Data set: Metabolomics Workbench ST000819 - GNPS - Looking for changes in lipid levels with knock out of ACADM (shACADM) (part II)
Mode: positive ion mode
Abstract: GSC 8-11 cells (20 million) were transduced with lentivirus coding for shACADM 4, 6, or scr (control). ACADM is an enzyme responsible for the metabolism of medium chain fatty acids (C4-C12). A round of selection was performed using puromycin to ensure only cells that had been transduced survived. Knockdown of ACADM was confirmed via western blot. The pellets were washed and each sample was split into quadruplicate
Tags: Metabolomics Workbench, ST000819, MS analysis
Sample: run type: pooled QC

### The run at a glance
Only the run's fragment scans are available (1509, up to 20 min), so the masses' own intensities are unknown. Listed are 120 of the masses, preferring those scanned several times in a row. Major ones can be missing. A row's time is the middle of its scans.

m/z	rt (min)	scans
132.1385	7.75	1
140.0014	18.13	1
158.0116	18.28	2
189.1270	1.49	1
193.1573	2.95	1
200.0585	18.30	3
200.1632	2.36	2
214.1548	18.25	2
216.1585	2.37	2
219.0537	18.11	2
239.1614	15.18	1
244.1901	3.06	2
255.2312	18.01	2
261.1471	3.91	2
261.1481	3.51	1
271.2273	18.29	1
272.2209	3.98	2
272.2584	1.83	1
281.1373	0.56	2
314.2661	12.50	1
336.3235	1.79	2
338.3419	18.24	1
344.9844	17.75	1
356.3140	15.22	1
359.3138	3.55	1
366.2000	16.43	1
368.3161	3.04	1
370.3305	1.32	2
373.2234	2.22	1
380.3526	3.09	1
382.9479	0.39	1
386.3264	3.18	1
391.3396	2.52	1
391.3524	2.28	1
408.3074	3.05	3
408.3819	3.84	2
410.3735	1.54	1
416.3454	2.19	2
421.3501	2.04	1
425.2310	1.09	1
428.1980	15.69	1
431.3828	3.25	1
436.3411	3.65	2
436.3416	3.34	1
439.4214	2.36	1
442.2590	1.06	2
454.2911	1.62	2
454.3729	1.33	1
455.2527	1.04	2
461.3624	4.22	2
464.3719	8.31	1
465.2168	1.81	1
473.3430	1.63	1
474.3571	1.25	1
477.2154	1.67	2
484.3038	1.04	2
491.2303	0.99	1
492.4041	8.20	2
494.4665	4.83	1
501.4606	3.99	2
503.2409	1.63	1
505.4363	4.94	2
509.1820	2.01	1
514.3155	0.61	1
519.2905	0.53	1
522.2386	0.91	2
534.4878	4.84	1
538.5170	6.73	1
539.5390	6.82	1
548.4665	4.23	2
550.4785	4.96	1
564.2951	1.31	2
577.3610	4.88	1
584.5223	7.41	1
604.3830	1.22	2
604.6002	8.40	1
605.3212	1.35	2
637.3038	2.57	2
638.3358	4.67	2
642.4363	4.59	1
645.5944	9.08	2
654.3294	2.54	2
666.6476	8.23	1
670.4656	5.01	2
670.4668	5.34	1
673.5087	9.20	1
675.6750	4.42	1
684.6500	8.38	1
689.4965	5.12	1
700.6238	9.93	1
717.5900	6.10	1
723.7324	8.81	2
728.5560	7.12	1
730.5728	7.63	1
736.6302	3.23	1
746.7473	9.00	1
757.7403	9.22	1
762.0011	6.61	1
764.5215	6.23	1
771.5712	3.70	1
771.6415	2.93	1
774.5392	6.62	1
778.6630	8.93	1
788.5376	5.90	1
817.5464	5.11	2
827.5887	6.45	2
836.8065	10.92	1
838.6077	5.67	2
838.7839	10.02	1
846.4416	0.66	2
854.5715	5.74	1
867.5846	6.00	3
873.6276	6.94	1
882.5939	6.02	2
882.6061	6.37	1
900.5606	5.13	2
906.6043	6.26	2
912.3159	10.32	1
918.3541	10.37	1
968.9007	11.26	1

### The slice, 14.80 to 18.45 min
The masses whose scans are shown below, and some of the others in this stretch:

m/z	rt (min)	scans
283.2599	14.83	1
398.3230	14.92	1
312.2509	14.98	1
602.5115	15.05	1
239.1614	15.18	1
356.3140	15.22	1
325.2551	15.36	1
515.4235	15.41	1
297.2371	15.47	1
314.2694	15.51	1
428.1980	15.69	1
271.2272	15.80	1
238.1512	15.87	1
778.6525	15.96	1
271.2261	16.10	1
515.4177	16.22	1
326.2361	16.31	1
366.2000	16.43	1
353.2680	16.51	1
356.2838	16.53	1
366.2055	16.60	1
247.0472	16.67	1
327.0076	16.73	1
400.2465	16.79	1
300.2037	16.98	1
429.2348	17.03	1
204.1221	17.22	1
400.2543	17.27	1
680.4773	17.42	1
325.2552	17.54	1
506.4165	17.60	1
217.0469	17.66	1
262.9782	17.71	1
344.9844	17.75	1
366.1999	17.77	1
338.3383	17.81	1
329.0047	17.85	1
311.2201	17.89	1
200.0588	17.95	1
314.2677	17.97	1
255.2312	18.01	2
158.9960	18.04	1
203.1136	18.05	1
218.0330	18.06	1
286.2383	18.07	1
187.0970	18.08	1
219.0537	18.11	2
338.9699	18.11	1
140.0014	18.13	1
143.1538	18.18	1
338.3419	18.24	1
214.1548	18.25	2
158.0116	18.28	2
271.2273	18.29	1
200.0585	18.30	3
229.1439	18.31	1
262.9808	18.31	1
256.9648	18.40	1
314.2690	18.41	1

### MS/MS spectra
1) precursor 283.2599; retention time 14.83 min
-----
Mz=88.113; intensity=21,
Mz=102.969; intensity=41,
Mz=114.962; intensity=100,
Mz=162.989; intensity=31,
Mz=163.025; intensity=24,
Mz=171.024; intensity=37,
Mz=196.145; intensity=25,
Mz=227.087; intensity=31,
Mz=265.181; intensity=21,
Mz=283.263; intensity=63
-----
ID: No formula scored well. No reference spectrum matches.

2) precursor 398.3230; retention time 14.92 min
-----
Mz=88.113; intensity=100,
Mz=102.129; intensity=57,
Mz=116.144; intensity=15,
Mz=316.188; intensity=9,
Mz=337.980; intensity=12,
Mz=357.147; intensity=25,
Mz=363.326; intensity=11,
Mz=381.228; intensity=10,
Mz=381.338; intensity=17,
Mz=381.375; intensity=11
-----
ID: Formula candidates: C23H44NO4+ 0.62. The first would be C23H43NO4 as [M+H]+. Assuming C23H44NO4+: fragments: 116.144 C7H18N+, 102.129 C6H16N+, 88.113 C5H14N+. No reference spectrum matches.

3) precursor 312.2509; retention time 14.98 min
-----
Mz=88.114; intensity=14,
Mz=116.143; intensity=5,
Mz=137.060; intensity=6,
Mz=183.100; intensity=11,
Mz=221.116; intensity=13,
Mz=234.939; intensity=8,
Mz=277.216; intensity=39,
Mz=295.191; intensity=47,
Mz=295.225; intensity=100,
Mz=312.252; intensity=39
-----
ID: Tentative composition C18H34NO3+.
Peaks: m/z 116.143 C7H18N+ (loss of C11H16O3); m/z 137.060 C8H9O2+; m/z 183.100 C10H15O3+ (loss of C8H19N); m/z 277.216 C18H29O2+ (loss of H2O + NH3); m/z 295.225 C18H31O3+ (loss of NH3); m/z 312.252 C18H34NO3+ (precursor)

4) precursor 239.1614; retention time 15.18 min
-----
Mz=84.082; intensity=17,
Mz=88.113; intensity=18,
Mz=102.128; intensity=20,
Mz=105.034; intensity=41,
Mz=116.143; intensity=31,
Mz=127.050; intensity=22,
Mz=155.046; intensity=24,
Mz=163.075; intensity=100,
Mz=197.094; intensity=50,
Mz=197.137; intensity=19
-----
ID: Small ions: 116.143 C7H18N+, 102.128 C6H16N+, 88.113 C5H14N+. No formula scored well. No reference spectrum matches.

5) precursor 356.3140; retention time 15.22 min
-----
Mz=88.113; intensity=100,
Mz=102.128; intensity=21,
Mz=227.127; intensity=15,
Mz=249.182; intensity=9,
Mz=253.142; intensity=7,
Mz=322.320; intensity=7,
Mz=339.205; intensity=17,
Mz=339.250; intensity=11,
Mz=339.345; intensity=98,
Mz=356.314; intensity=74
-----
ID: Small ions: 102.128 C6H16N+, 88.113 C5H14N+. No formula scored well. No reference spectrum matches.

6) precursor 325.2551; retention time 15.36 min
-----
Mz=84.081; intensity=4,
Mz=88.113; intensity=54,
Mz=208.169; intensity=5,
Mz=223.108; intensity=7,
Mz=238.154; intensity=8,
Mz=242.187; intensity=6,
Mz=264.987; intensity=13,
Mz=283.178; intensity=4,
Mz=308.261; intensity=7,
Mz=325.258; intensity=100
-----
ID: Small ions: 88.113 C5H14N+, 84.081 C5H10N+. No formula scored well. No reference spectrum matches.

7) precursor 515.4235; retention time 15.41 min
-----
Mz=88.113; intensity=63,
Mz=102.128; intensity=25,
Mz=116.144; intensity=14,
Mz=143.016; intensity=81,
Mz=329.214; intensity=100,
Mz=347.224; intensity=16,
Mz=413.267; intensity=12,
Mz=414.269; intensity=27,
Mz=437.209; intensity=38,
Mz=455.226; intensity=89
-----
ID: Small ions: 116.144 C7H18N+, 102.128 C6H16N+, 88.113 C5H14N+. No formula scored well. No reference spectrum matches.

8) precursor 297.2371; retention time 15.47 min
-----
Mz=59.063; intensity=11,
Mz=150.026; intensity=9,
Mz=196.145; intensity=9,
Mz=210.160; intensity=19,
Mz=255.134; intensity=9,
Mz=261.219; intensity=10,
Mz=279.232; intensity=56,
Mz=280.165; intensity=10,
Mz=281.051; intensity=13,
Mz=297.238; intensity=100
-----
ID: No formula scored well. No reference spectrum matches.

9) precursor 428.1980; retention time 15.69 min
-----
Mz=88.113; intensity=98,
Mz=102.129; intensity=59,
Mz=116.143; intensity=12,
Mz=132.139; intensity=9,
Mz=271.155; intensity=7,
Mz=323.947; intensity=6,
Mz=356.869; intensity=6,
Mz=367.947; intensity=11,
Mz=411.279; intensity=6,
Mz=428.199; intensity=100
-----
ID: Small ions: 132.139 C7H18NO+, 116.143 C7H18N+, 102.129 C6H16N+, 88.113 C5H14N+. Formula candidates: C24H31NO4P+ 0.37. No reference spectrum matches.

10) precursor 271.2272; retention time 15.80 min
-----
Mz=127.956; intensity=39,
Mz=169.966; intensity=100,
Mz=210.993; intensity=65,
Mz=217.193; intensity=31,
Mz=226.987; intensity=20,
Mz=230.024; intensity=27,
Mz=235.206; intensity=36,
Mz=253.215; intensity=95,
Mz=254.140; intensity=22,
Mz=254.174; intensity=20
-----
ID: Precursor loses H2O to 253.215, 2 H2O to 235.206. No formula scored well. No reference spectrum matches.

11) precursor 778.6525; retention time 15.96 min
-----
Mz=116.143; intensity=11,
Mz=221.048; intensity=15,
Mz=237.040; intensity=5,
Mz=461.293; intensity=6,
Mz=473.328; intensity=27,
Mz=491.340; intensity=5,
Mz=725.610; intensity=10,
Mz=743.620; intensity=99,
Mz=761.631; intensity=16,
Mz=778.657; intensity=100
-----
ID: Precursor loses H2O + NH3 to 743.620. Small ions: 116.143 C7H18N+. No formula scored well. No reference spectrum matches.

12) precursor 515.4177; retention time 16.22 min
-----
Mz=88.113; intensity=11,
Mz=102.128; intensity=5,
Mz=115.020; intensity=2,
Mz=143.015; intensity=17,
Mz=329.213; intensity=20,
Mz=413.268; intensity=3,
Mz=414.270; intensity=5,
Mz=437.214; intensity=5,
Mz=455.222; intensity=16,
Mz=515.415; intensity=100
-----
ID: Small ions: 102.128 C6H16N+, 88.113 C5H14N+. No formula scored well. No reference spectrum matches.

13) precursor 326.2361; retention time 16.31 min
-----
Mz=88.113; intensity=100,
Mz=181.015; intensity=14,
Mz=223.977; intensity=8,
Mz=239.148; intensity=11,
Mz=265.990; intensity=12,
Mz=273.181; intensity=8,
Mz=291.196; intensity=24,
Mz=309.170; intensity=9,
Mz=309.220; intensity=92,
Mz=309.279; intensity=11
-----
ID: Small ions: 88.113 C5H14N+. No formula scored well. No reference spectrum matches.

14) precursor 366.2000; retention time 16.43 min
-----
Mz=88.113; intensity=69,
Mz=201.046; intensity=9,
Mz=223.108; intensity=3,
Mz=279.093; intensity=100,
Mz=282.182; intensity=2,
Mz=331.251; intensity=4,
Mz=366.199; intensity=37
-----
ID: Formula candidates: C22H28N3S+ 0.72. Assuming C22H28N3S+: fragment formulas: 279.093 C17H15N2S+, 88.113 C5H14N+. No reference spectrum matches.

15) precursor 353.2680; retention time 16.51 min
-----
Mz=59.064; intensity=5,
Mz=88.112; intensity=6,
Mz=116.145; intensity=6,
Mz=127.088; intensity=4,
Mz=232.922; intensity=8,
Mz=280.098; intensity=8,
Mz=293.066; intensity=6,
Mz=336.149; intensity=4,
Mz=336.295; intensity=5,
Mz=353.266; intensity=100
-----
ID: Small ions: 88.112 C5H14N+. No formula scored well. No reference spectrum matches.

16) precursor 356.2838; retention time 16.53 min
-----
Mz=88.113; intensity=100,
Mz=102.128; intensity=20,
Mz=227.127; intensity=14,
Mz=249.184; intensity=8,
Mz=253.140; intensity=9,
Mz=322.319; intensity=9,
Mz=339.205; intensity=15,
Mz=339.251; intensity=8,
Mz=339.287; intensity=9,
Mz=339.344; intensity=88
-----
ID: Small ions: 102.128 C6H16N+, 88.113 C5H14N+. No formula scored well. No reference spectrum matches.

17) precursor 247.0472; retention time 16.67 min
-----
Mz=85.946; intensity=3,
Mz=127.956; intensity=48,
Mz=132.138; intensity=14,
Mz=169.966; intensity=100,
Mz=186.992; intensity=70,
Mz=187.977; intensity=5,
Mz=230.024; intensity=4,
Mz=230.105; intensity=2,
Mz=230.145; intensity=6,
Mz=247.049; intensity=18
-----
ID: Formula candidates: C7H11N4O4S+ 0.21. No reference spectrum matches.

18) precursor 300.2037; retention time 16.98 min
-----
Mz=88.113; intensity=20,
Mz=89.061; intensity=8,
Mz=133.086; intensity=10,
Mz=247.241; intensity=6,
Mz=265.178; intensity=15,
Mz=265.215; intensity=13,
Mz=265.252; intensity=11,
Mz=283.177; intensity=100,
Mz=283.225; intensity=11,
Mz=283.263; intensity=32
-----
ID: Likely Hexaethylene glycol, OCCOCCOCCOCCOCCOCCO or a close isomer (C12H26O7, [M+NH4]+). Class: Organooxygen compounds.
Chance of each structure for C12H26O7 [M+NH4]+: Hexaethylene glycol, OCCOCCOCCOCCOCCOCCO, p=0.36; not listed, p=0.64
Peaks: m/z 89.061 C4H9O2+; m/z 133.086 C6H13O3+; m/z 283.177 C12H27O7+ (loss of NH3)

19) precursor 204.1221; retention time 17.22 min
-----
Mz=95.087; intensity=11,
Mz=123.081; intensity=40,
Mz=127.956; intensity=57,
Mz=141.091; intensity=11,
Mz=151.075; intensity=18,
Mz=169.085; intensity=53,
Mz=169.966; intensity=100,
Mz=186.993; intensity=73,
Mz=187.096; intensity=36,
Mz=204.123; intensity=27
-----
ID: Ion C9H18NO4+, likely [M+NH4]+ of C9H14O4; structure open. Some main peaks are unassigned, so the spectrum may be mixed.

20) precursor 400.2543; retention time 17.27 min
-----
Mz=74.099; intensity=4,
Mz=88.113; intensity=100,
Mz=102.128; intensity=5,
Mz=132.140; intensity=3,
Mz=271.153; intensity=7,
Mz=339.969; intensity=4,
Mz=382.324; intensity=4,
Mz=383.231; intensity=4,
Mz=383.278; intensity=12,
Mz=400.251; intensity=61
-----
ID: Small ions: 88.113 C5H14N+. No formula scored well. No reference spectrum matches.

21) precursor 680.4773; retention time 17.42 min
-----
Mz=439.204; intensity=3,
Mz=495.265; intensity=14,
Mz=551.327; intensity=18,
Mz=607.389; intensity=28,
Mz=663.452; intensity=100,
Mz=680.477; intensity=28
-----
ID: Likely Tris(2,4-di-tert-butylphenyl)phosphate, CC(C)(C)c1ccc(OP(=O)(Oc2ccc(C(C)(C)C)cc2C(C)(C)C)Oc2ccc(C(C)(C)C)cc2C(C)(C)C)c(C(C)(C)C)c1 or a close isomer (C42H63O4P, [M+NH4]+).
Chance of each structure for C42H63O4P [M+NH4]+: Tris(2,4-di-tert-butylphenyl)phosphate, CC(C)(C)c1ccc(OP(=O)(Oc2ccc(C(C)(C)C)cc2C(C)(C)C)Oc2ccc(C(C)(C)C)cc2C(C)(C)C)c(C(C)(C)C)c1, p=0.36; tris(3,5-ditert-butylphenyl) phosphate, CC(C)(C)c1cc(OP(=O)(Oc2cc(C(C)(C)C)cc(C(C)(C)C)c2)Oc2cc(C(C)(C)C)cc(C(C)(C)C)c2)cc(C(C)(C)C)c1, p=0.04; not listed, p=0.60
Peaks: m/z 495.265 C30H40O4P+ (loss of C12H27N); m/z 551.327 C34H48O4P+ (loss of C8H19N); m/z 607.389 C38H56O4P+ (loss of C4H11N); m/z 663.452 C42H64O4P+ (loss of NH3); m/z 680.477 C42H67NO4P+ (precursor)

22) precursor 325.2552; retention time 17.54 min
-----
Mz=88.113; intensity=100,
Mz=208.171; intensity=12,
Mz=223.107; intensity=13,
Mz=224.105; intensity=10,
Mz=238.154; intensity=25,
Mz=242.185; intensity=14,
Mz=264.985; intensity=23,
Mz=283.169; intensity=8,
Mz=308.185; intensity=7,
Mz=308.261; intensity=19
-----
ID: Small ions: 88.113 C5H14N+. No formula scored well. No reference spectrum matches.

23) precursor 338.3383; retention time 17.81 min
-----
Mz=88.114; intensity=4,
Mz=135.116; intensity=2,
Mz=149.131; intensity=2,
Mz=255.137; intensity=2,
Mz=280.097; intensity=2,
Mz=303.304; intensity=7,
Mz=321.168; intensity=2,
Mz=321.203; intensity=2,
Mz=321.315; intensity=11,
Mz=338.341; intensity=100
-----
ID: Tentative composition C22H44NO+.
Peaks: m/z 135.116 C10H15+; m/z 149.131 C11H17+; m/z 303.304 C22H39+ (loss of H2O + NH3); m/z 321.315 C22H41O+ (loss of NH3); m/z 338.341 C22H44NO+ (precursor)

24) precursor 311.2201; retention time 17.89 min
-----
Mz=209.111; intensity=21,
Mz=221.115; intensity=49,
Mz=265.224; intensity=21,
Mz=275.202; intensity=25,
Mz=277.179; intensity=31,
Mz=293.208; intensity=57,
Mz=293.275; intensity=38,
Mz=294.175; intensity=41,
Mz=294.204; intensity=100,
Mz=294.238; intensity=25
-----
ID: Precursor loses H2O to 293.208. No formula scored well. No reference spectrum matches.

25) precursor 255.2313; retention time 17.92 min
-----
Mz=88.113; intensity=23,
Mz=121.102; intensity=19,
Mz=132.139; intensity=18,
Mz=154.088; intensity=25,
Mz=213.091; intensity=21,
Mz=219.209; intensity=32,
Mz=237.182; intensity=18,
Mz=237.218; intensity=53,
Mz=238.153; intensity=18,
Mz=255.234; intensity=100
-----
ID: Precursor loses 2 H2O to 219.209. No formula scored well. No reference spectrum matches.

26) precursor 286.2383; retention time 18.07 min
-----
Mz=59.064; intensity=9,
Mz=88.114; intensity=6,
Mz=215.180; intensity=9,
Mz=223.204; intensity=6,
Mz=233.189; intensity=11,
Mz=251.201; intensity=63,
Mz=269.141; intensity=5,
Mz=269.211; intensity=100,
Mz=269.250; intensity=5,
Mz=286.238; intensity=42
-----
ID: Tentative composition C16H32NO3+.
Peaks: m/z 215.180 C16H23+; m/z 223.204 C15H27O+ (loss of CH5NO2); m/z 233.189 C16H25O+ (loss of 2 H2O + NH3); m/z 251.201 C16H27O2+ (loss of H2O + NH3); m/z 269.211 C16H29O3+ (loss of NH3); m/z 286.238 C16H32NO3+ (precursor)

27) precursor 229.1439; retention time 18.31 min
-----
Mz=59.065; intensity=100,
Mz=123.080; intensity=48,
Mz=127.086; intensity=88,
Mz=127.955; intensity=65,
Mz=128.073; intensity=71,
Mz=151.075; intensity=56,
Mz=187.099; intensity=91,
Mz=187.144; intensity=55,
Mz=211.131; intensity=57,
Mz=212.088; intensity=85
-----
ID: Tentative composition C12H21O4+. This spectrum alone may not be enough to confirm it.

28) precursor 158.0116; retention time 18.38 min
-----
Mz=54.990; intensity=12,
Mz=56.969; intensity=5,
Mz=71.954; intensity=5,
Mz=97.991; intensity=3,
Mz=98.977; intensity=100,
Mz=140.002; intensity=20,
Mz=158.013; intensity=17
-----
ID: Likely inorganic or metal-containing ion.

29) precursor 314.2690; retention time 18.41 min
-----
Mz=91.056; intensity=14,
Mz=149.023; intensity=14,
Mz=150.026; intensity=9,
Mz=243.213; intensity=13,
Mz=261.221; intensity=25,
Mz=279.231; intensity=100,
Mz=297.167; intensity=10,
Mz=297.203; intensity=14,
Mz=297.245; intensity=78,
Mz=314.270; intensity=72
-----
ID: Tentative composition C18H36NO3+. Another ion of the same compound would help confirm this.

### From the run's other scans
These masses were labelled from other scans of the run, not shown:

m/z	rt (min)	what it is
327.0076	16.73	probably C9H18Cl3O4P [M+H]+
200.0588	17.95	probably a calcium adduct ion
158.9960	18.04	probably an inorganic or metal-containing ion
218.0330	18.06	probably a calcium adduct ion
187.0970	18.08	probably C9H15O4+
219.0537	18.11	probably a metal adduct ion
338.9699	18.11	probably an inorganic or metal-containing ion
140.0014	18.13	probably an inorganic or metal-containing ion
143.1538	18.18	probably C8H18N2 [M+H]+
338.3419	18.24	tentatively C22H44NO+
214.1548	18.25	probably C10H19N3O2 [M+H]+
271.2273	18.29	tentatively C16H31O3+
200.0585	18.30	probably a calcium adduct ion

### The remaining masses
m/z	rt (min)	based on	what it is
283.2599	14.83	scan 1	unknown
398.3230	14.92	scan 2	unknown
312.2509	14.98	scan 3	tentatively C18H34NO3+
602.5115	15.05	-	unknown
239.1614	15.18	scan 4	unknown
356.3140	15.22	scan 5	unknown
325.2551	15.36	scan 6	unknown
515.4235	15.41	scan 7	unknown
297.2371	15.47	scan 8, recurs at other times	unknown (perhaps background, or a peak's tail)
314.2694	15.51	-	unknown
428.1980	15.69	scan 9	unknown
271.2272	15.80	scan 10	unknown
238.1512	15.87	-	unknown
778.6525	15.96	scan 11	unknown
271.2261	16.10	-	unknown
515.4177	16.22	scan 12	unknown
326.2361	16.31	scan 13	unknown
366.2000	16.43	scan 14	unknown
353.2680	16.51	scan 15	unknown
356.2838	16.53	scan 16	unknown
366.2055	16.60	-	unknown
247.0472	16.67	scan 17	unknown
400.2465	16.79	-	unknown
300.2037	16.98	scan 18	likely Hexaethylene glycol or an isomer, C12H26O7 [M+NH4]+, usually a lab contaminant
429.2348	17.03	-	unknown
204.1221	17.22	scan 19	probably C9H14O4 [M+NH4]+ (the spectrum may be mixed)
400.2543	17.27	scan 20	unknown
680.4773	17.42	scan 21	likely Tris(2,4-di-tert-butylphenyl)phosphate or an isomer, C42H63O4P [M+NH4]+, usually a lab contaminant
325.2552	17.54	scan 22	unknown
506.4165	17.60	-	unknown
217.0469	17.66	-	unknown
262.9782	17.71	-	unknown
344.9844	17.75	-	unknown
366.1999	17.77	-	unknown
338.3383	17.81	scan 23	tentatively C22H44NO+
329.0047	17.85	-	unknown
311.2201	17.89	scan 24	unknown
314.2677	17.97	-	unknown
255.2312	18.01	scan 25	unknown
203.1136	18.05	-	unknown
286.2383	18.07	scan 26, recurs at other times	tentatively C16H32NO3+ (perhaps background, or a peak's tail)
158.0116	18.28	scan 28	probably an inorganic or metal-containing ion
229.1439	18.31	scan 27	tentatively C12H21O4+
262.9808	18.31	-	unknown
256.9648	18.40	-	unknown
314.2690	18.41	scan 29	tentatively C18H36NO3+